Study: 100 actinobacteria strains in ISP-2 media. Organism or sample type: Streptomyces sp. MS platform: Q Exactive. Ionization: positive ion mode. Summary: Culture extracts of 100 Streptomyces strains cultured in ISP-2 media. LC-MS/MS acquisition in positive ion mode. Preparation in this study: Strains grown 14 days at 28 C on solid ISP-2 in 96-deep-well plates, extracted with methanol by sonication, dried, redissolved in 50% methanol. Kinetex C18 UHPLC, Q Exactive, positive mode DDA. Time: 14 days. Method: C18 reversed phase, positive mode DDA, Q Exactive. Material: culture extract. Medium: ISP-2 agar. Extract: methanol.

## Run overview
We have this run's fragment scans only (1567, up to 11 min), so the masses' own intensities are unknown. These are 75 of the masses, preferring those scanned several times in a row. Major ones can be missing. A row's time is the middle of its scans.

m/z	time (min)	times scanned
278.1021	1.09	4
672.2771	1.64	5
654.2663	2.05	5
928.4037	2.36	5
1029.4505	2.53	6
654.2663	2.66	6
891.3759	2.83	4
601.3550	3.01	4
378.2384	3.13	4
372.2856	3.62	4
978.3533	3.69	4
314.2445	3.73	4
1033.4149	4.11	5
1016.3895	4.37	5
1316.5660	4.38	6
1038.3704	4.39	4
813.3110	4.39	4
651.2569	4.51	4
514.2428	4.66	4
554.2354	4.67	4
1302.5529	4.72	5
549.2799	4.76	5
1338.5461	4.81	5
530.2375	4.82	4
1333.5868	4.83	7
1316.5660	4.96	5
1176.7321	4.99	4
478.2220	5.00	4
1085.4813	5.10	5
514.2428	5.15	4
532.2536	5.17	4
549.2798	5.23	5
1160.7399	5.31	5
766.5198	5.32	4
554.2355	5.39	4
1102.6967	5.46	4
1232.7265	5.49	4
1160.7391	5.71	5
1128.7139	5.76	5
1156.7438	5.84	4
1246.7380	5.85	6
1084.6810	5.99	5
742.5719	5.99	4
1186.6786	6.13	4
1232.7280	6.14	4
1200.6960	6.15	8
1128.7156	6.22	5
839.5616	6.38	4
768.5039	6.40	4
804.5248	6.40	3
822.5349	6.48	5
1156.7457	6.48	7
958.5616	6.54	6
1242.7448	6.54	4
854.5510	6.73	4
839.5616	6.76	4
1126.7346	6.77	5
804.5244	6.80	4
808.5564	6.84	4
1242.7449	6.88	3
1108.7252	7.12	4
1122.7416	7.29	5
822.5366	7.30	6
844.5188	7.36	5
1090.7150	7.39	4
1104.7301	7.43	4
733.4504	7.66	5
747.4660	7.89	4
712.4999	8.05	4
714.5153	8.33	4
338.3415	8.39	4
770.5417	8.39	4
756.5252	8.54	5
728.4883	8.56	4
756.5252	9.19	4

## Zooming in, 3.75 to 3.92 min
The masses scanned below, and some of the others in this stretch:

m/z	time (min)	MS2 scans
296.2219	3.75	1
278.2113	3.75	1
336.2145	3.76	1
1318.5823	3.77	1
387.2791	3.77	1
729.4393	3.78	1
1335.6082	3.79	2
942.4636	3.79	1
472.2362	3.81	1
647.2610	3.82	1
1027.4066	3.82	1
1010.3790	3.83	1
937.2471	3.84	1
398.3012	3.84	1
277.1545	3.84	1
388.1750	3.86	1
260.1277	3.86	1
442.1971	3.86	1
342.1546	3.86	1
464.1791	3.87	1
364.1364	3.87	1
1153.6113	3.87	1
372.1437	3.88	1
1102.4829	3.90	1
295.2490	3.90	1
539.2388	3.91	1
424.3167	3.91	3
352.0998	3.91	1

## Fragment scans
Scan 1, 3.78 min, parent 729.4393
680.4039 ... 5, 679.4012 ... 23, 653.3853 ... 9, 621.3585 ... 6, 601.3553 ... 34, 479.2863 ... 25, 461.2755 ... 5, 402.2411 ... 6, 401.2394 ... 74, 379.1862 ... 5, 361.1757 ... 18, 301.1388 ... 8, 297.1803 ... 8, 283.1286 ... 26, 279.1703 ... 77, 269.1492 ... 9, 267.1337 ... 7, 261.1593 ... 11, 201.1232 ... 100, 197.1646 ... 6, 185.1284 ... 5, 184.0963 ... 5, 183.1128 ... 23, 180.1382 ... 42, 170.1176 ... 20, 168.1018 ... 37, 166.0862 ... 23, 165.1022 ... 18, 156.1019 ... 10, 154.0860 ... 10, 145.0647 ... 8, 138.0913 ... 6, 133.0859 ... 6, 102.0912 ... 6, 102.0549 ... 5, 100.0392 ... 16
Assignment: Fragments with one fitting formula: 170.1176 C9H16NO2+, 168.1018 C9H14NO2+, 166.0862 C9H12NO2+, 165.1022 C9H13N2O+, 156.1019 C8H14NO2+, 154.0860 C8H12NO2+, 138.0913 C8H12NO+, 133.0859 C6H13O3+, 102.0912 C5H12NO+, 100.0392 C4H6NO2+. No confident formula. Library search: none.

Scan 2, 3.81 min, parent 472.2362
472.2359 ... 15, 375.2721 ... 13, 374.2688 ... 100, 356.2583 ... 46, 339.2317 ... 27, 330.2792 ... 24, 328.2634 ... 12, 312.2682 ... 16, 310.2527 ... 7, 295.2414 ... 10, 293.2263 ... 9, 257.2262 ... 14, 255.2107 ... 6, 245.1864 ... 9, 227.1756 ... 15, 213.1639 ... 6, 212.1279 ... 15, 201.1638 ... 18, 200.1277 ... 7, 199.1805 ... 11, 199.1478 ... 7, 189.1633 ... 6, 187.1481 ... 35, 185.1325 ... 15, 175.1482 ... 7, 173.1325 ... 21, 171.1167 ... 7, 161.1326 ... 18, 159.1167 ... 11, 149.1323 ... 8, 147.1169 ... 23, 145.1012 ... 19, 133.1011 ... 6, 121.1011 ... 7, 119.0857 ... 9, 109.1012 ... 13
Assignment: Tentative composition C23H38NO7S+. Estimated probability 0.55.
Peak assignments: 472.2359 precursor; 374.2688 C23H36NO3+ (H2O4S lost); 330.2792 C22H36NO+ (CH2O6S lost); 328.2634 C22H34NO+ (CH4O6S lost); 312.2682 C22H34N+ (CH4O7S lost); 310.2527 C22H32N+; 295.2414 C22H31+; 293.2263 C22H29+; 257.2262 C19H29+; 255.2107 C19H27+; 213.1639 C16H21+; 212.1279 C11H18NO3+; 201.1638 C15H21+; 200.1277 C10H18NO3+; 199.1478 C15H19+; 189.1633 C14H21+; 187.1481 C14H19+; 185.1325 C14H17+; 175.1482 C13H19+; 173.1325 C13H17+; 171.1167 C13H15+; 161.1326 C12H17+; 159.1167 C12H15+; 149.1323 C11H17+; 147.1169 C11H15+; 145.1012 C11H13+; 133.1011 C10H13+; 121.1011 C9H13+; 119.0857 C9H11+; 109.1012 C8H13+

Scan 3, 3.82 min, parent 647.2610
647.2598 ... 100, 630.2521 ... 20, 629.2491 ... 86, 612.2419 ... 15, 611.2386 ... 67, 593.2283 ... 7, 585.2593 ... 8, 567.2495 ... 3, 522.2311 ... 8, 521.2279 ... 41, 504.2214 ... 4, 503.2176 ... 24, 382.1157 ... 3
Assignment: Mass differences fit 2 H2O to 611.2386. Formula candidates: C33H39ClF3N4O4+, score 0.50; C33H41F2N2O7S+, score 0.50. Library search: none.

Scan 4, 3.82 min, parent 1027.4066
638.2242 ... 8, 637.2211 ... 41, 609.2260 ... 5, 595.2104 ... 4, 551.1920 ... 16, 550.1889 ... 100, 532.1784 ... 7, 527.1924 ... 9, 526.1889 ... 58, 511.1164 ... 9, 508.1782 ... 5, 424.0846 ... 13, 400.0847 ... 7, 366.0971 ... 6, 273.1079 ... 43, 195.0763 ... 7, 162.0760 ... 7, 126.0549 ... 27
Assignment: Fragments with one fitting formula: 162.0760 C6H12NO4+, 126.0549 C6H8NO2+. No confident formula. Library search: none.

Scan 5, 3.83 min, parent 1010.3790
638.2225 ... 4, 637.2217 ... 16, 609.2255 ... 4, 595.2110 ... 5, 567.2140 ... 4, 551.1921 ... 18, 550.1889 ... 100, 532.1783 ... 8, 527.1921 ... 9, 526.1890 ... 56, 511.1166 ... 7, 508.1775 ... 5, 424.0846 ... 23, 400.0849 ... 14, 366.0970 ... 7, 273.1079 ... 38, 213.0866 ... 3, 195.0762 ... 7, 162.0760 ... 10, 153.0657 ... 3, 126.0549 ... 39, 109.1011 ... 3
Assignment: Fragments with one fitting formula: 162.0760 C6H12NO4+, 126.0549 C6H8NO2+. No confident formula. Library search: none.

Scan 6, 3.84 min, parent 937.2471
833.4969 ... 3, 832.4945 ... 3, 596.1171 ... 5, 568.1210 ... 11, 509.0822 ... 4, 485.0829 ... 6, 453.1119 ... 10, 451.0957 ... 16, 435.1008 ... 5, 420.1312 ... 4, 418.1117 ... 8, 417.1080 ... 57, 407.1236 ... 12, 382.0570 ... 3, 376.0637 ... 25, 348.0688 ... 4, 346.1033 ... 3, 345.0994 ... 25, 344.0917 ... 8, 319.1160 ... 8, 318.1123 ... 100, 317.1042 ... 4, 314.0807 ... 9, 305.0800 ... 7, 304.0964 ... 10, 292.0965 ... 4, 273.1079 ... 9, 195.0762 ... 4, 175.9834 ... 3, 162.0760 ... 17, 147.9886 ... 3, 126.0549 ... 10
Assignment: Fragments with one fitting formula: 162.0760 C6H12NO4+, 126.0549 C6H8NO2+. No confident formula. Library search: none.

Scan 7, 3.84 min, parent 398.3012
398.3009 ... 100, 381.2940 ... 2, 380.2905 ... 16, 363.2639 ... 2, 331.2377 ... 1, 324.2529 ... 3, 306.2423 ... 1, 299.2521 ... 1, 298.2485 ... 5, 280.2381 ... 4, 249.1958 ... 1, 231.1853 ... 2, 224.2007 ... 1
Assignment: C21H40N3O4+; most likely C21H39N3O4 as [M+H]+. No structure assigned. Estimated probability 0.91.
Peak assignments: 398.3009 precursor; 380.2905 C21H38N3O3+ (H2O lost); 363.2639 C21H35N2O3+ (H2O + NH3 lost); 331.2377 C20H31N2O2+; 324.2529 C19H34NO3+ (C2H6N2O lost); 306.2423 C19H32NO2+ (C2H8N2O2 lost); 298.2485 C16H32N3O2+ (C5H8O2 lost); 280.2381 C16H30N3O+ (C5H10O3 lost); 249.1958 C15H25N2O+ (C6H15NO3 lost)

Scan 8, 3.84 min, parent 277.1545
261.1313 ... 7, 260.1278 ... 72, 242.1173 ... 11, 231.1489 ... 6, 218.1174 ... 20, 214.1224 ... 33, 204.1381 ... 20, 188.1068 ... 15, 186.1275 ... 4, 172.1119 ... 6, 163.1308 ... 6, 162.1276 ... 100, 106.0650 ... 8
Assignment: C15H21N2O3+; most likely C15H20N2O3 as [M+H]+. No structure assigned. Estimated probability 0.95.
Peak assignments: 260.1278 C15H18NO3+ (NH3 lost); 242.1173 C15H16NO2+ (H2O + NH3 lost); 231.1489 C14H19N2O+ (CH2O2 lost); 218.1174 C13H16NO2+ (C2H5NO lost); 214.1224 C14H16NO+ (CH5NO2 lost); 204.1381 C13H18NO+ (C2H3NO2 lost); 188.1068 C12H14NO+ (C3H7NO2 lost); 172.1119 C12H14N+ (C3H7NO3 lost); 162.1276 C11H16N+ (C4H5NO3 lost); 106.0650 C7H8N+ (C8H13NO3 lost)

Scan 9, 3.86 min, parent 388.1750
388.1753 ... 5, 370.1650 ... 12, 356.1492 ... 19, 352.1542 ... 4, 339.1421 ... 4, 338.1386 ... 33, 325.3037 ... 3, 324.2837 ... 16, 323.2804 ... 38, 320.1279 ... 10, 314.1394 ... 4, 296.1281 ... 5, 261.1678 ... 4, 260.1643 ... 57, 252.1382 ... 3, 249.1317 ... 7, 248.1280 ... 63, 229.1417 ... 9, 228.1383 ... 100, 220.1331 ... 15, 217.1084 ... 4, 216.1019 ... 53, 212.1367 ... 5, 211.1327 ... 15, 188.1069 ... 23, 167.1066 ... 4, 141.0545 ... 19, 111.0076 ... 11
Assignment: C21H26NO6+; most likely C21H25NO6 as [M+H]+. No structure assigned. Estimated probability 0.94.
Peak assignments: 388.1753 precursor; 370.1650 C21H24NO5+ (H2O lost); 356.1492 C20H22NO5+ (CH4O lost); 352.1542 C21H22NO4+ (2 H2O lost); 338.1386 C20H20NO4+; 320.1279 C20H18NO3+; 314.1394 C18H20NO4+ (C3H6O2 lost); 296.1281 C18H18NO3+ (C3H8O3 lost); 260.1643 C16H22NO2+ (C5H4O4 lost); 248.1280 C14H18NO3+ (C7H8O3 lost); 228.1383 C15H18NO+ (C6H8O5 lost); 220.1331 C13H18NO2+ (C8H8O4 lost); 216.1019 C13H14NO2+ (C8H12O4 lost); 211.1327 C12H19O3+ (C9H7NO3 lost); 188.1069 C12H14NO+; 141.0545 C7H9O3+; 111.0076 C5H3O3+

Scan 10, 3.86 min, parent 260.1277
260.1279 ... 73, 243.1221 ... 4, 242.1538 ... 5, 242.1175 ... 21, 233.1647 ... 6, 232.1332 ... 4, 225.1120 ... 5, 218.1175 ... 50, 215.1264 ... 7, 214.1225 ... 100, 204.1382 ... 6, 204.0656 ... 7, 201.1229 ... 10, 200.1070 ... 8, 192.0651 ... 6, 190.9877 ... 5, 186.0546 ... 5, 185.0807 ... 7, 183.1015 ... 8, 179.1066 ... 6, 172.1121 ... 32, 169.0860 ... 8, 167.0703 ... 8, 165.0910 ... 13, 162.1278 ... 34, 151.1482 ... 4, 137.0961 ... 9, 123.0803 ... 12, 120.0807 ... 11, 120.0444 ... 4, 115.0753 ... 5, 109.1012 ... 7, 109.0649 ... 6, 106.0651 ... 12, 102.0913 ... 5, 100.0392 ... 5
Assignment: Elutes with scan 8, and the two masses fit one molecule, C15H20N2O3, as [M+H]+ there and [M+H-NH3]+ here. The ion is then C15H18NO3+.
Peak assignments: 260.1279 precursor; 242.1175 C15H16NO2+ (H2O lost); 232.1332 C14H18NO2+ (CO lost); 218.1175 C13H16NO2+ (C2H2O lost); 214.1225 C14H16NO+ (CH2O2 lost); 204.1382 C13H18NO+ (C2O2 lost); 204.0656 C11H10NO3+ (C4H8 lost); 200.1070 C13H14NO+ (C2H4O2 lost); 192.0651 C10H10NO3+ (C5H8 lost); 186.0546 C11H8NO2+ (C4H10O lost); 183.1015 C10H15O3+ (C5H3N lost); 179.1066 C11H15O2+ (C4H3NO lost); 172.1121 C12H14N+ (C3H4O3 lost); 169.0860 C9H13O3+ (C6H5N lost); 167.0703 C9H11O3+ (C6H7N lost); 165.0910 C10H13O2+ (C5H5NO lost); 162.1278 C11H16N+ (C4H2O3 lost); 137.0961 C9H13O+ (C6H5NO2 lost); 123.0803 C8H11O+ (C7H7NO2 lost); 120.0807 C8H10N+ (C7H8O3 lost); 120.0444 C7H6NO+ (C8H12O2 lost); 115.0753 C6H11O2+ (C9H7NO lost); 109.1012 C8H13+ (C7H5NO3 lost); 109.0649 C7H9O+ (C8H9NO2 lost); 106.0651 C7H8N+ (C8H10O3 lost); 102.0913 C5H12NO+ (C10H6O2 lost); 100.0392 C4H6NO2+ (C11H12O lost)

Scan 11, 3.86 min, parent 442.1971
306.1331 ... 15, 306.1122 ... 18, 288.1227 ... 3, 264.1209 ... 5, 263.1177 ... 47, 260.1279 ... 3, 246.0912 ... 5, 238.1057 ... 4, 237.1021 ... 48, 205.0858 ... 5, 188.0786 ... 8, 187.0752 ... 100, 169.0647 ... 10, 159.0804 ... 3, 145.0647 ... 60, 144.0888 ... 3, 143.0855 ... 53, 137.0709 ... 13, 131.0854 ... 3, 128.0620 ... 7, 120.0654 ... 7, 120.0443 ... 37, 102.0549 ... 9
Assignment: Tentative composition C23H28N3O6+. Estimated probability 0.77.
Peak assignments: 306.1331 C16H20NO5+ (C7H8N2O lost); 306.1122 C19H16NO3+ (C4H12N2O3 lost); 263.1177 C17H15N2O+ (C6H13NO5 lost); 246.0912 C17H12NO+ (C6H16N2O5 lost); 237.1021 C15H13N2O+; 205.0858 C12H13O3+; 187.0752 C12H11O2+; 169.0647 C12H9O+; 145.0647 C10H9O+; 143.0855 C11H11+; 137.0709 C7H9N2O+; 120.0654 C4H10NO3+; 120.0443 C7H6NO+; 102.0549 C4H8NO2+

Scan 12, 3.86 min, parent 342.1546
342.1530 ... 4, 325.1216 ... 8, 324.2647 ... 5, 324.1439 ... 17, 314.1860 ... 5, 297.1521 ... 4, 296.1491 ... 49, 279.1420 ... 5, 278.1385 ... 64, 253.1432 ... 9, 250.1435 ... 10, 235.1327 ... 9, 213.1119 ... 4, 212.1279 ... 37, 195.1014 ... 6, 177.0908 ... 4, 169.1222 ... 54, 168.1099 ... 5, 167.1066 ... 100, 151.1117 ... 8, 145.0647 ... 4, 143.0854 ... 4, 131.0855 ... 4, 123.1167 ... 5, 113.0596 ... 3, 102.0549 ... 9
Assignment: C16H24NO7+; most likely C16H23NO7 as [M+H]+. No structure assigned. Estimated probability 0.98.
Peak assignments: 342.1530 precursor; 324.1439 C16H22NO6+ (H2O lost); 296.1491 C15H22NO5+ (CH2O2 lost); 278.1385 C15H20NO4+ (CH2O2 + H2O lost); 253.1432 C14H21O4+ (C2H3NO3 lost); 250.1435 C14H20NO3+ (C2H4O4 lost); 235.1327 C14H19O3+ (C2H5NO4 lost); 213.1119 C11H17O4+ (C5H7NO3 lost); 212.1279 C11H18NO3+ (C5H6O4 lost); 195.1014 C11H15O3+ (C5H9NO4 lost); 169.1222 C10H17O2+ (C6H7NO5 lost); 167.1066 C10H15O2+ (C6H9NO5 lost); 151.1117 C10H15O+ (C6H9NO6 lost); 145.0647 C10H9O+ (C6H15NO6 lost); 143.0854 C11H11+ (C5H13NO7 lost); 123.1167 C9H15+; 102.0549 C4H8NO2+

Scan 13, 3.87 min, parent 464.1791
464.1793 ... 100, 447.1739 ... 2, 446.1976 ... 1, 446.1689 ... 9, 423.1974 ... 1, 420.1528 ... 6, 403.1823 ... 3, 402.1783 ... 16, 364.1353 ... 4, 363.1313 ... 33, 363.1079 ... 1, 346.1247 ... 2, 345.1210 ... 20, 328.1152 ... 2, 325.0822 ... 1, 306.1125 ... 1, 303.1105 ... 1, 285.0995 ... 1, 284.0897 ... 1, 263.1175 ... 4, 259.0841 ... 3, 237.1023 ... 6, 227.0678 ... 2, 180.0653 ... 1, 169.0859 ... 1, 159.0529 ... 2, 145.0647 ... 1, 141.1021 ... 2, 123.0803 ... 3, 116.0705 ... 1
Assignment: Tentative composition C23H27N3NaO6+. Estimated probability 0.60.
Peak assignments: 464.1793 precursor; 446.1689 C23H25N3NaO5+ (H2O lost); 420.1528 C21H23N3NaO5+ (C2H4O lost); 402.1783 C22H25N3NaO3+ (CH2O3 lost); 363.1313 C19H20N2NaO4+ (C4H7NO2 lost); 345.1210 C19H18N2NaO3+ (C4H9NO3 lost); 328.1152 C16H19NNaO5+ (C7H8N2O lost); 325.0822 C17H13N2O5+ (C6H14NNaO lost); 306.1125 C19H16NO3+ (C4H11N2NaO3 lost); 285.0995 C17H14N2NaO+ (C6H13NO5 lost); 263.1175 C17H15N2O+; 259.0841 C15H12N2NaO+; 237.1023 C15H13N2O+; 227.0678 C12H12NaO3+; 180.0653 C9H10NO3+; 159.0529 C7H8N2NaO+; 141.1021 C7H13N2O+; 123.0803 C8H11O+

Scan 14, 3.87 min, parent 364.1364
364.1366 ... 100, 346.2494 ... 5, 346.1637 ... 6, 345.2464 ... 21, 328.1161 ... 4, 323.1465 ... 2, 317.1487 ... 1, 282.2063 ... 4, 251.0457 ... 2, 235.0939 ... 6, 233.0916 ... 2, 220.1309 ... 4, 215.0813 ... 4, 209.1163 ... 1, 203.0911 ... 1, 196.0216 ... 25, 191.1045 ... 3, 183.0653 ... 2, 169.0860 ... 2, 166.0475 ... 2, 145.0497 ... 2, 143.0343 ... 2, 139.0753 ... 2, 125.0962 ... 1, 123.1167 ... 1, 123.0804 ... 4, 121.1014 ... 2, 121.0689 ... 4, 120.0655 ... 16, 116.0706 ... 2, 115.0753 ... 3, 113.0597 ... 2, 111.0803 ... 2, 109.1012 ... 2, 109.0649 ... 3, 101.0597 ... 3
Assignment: Appears at about the same time as scan 12, and together they fit one molecule, C16H23NO7, as [M+H]+ there and [M+Na]+ here. The ion is then C16H23NNaO7+.
Peak assignments: 364.1366 precursor; 235.0939 C11H16NaO4+ (C5H7NO3 lost); 220.1309 C11H19NNaO2+ (C5H4O5 lost); 209.1163 C12H17O3+ (C4H6NNaO4 lost); 203.0911 C9H15O5+ (C7H8NNaO2 lost); 196.0216 C6H7NNaO5+ (C10H16O2 lost); 191.1045 C10H16NaO2+ (C6H7NO5 lost); 183.0653 C9H11O4+ (C7H12NNaO3 lost); 169.0860 C9H13O3+ (C7H10NNaO4 lost); 166.0475 C6H9NNaO3+ (C10H14O4 lost); 145.0497 C6H9O4+; 143.0343 C6H7O4+; 139.0753 C8H11O2+; 125.0962 C8H13O+; 123.1167 C9H15+; 123.0804 C8H11O+; 121.1014 C9H13+; 120.0655 C4H10NO3+; 116.0706 C5H10NO2+; 115.0753 C6H11O2+; 113.0597 C6H9O2+; 111.0803 C7H11O+; 109.1012 C8H13+; 109.0649 C7H9O+; 101.0597 C5H9O2+

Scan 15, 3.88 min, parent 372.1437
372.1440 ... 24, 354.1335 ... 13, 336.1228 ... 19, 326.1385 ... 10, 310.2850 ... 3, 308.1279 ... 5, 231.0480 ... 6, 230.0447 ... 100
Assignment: C20H22NO6+; most likely C20H21NO6 as [M+H]+. No structure assigned. Estimated probability 0.98.
Candidates for C20H21NO6 [M+H]+, with the chance of each: Divergolide M, CCC(C=CC(=O)O)CCC(=O)c1c(O)c(C)cc2c1C(=O)C=C(N)C2=O (0.42); CC(=CC(C)CCC(=O)O)C(=O)c1c(O)c(C)cc2c1C(=O)C=C(N)C2=O (in silico) (0.09); not listed (0.49)
Peak assignments: 372.1440 precursor; 354.1335 C20H20NO5+ (H2O lost); 336.1228 C20H18NO4+ (2 H2O lost); 326.1385 C19H20NO4+ (CH2O2 lost); 308.1279 C19H18NO3+ (CH2O2 + H2O lost); 230.0447 C12H8NO4+ (C8H14O2 lost)

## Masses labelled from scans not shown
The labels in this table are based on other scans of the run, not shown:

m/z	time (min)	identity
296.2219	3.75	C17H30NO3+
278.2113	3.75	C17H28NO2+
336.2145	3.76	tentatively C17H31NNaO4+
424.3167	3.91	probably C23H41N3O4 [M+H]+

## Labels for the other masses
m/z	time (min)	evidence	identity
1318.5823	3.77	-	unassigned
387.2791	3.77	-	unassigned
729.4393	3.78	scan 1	unassigned
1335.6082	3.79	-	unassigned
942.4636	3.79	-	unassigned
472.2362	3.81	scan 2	tentatively C23H38NO7S+
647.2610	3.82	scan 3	unassigned
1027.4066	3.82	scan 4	unassigned
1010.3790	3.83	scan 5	unassigned
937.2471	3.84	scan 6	unassigned
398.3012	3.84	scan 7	probably C21H39N3O4 [M+H]+
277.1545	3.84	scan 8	probably C15H20N2O3 [M+H]+
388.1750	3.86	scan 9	probably C21H25NO6 [M+H]+
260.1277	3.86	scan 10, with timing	probably [M+H-NH3]+ of the molecule that gives 277.1545 (C15H20N2O3)
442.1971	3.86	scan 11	tentatively C23H28N3O6+
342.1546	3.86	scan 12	probably C16H23NO7 [M+H]+
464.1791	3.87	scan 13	tentatively C23H27N3NaO6+
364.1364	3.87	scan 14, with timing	probably [M+Na]+ of the molecule that gives 342.1546 (C16H23NO7)
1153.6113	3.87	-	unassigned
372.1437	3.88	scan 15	probably C20H21NO6 [M+H]+
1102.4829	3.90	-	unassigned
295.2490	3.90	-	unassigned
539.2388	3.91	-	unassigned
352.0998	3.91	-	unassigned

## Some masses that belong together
- At 3.84 min, 2 masses probably come from one molecule, C15H20N2O3: 277.1545 [M+H]+ and 260.1277 [M+H-NH3]+.
- At 3.86 min, 2 masses probably come from one molecule, C16H23NO7: 342.1546 [M+H]+ and 364.1364 [M+Na]+.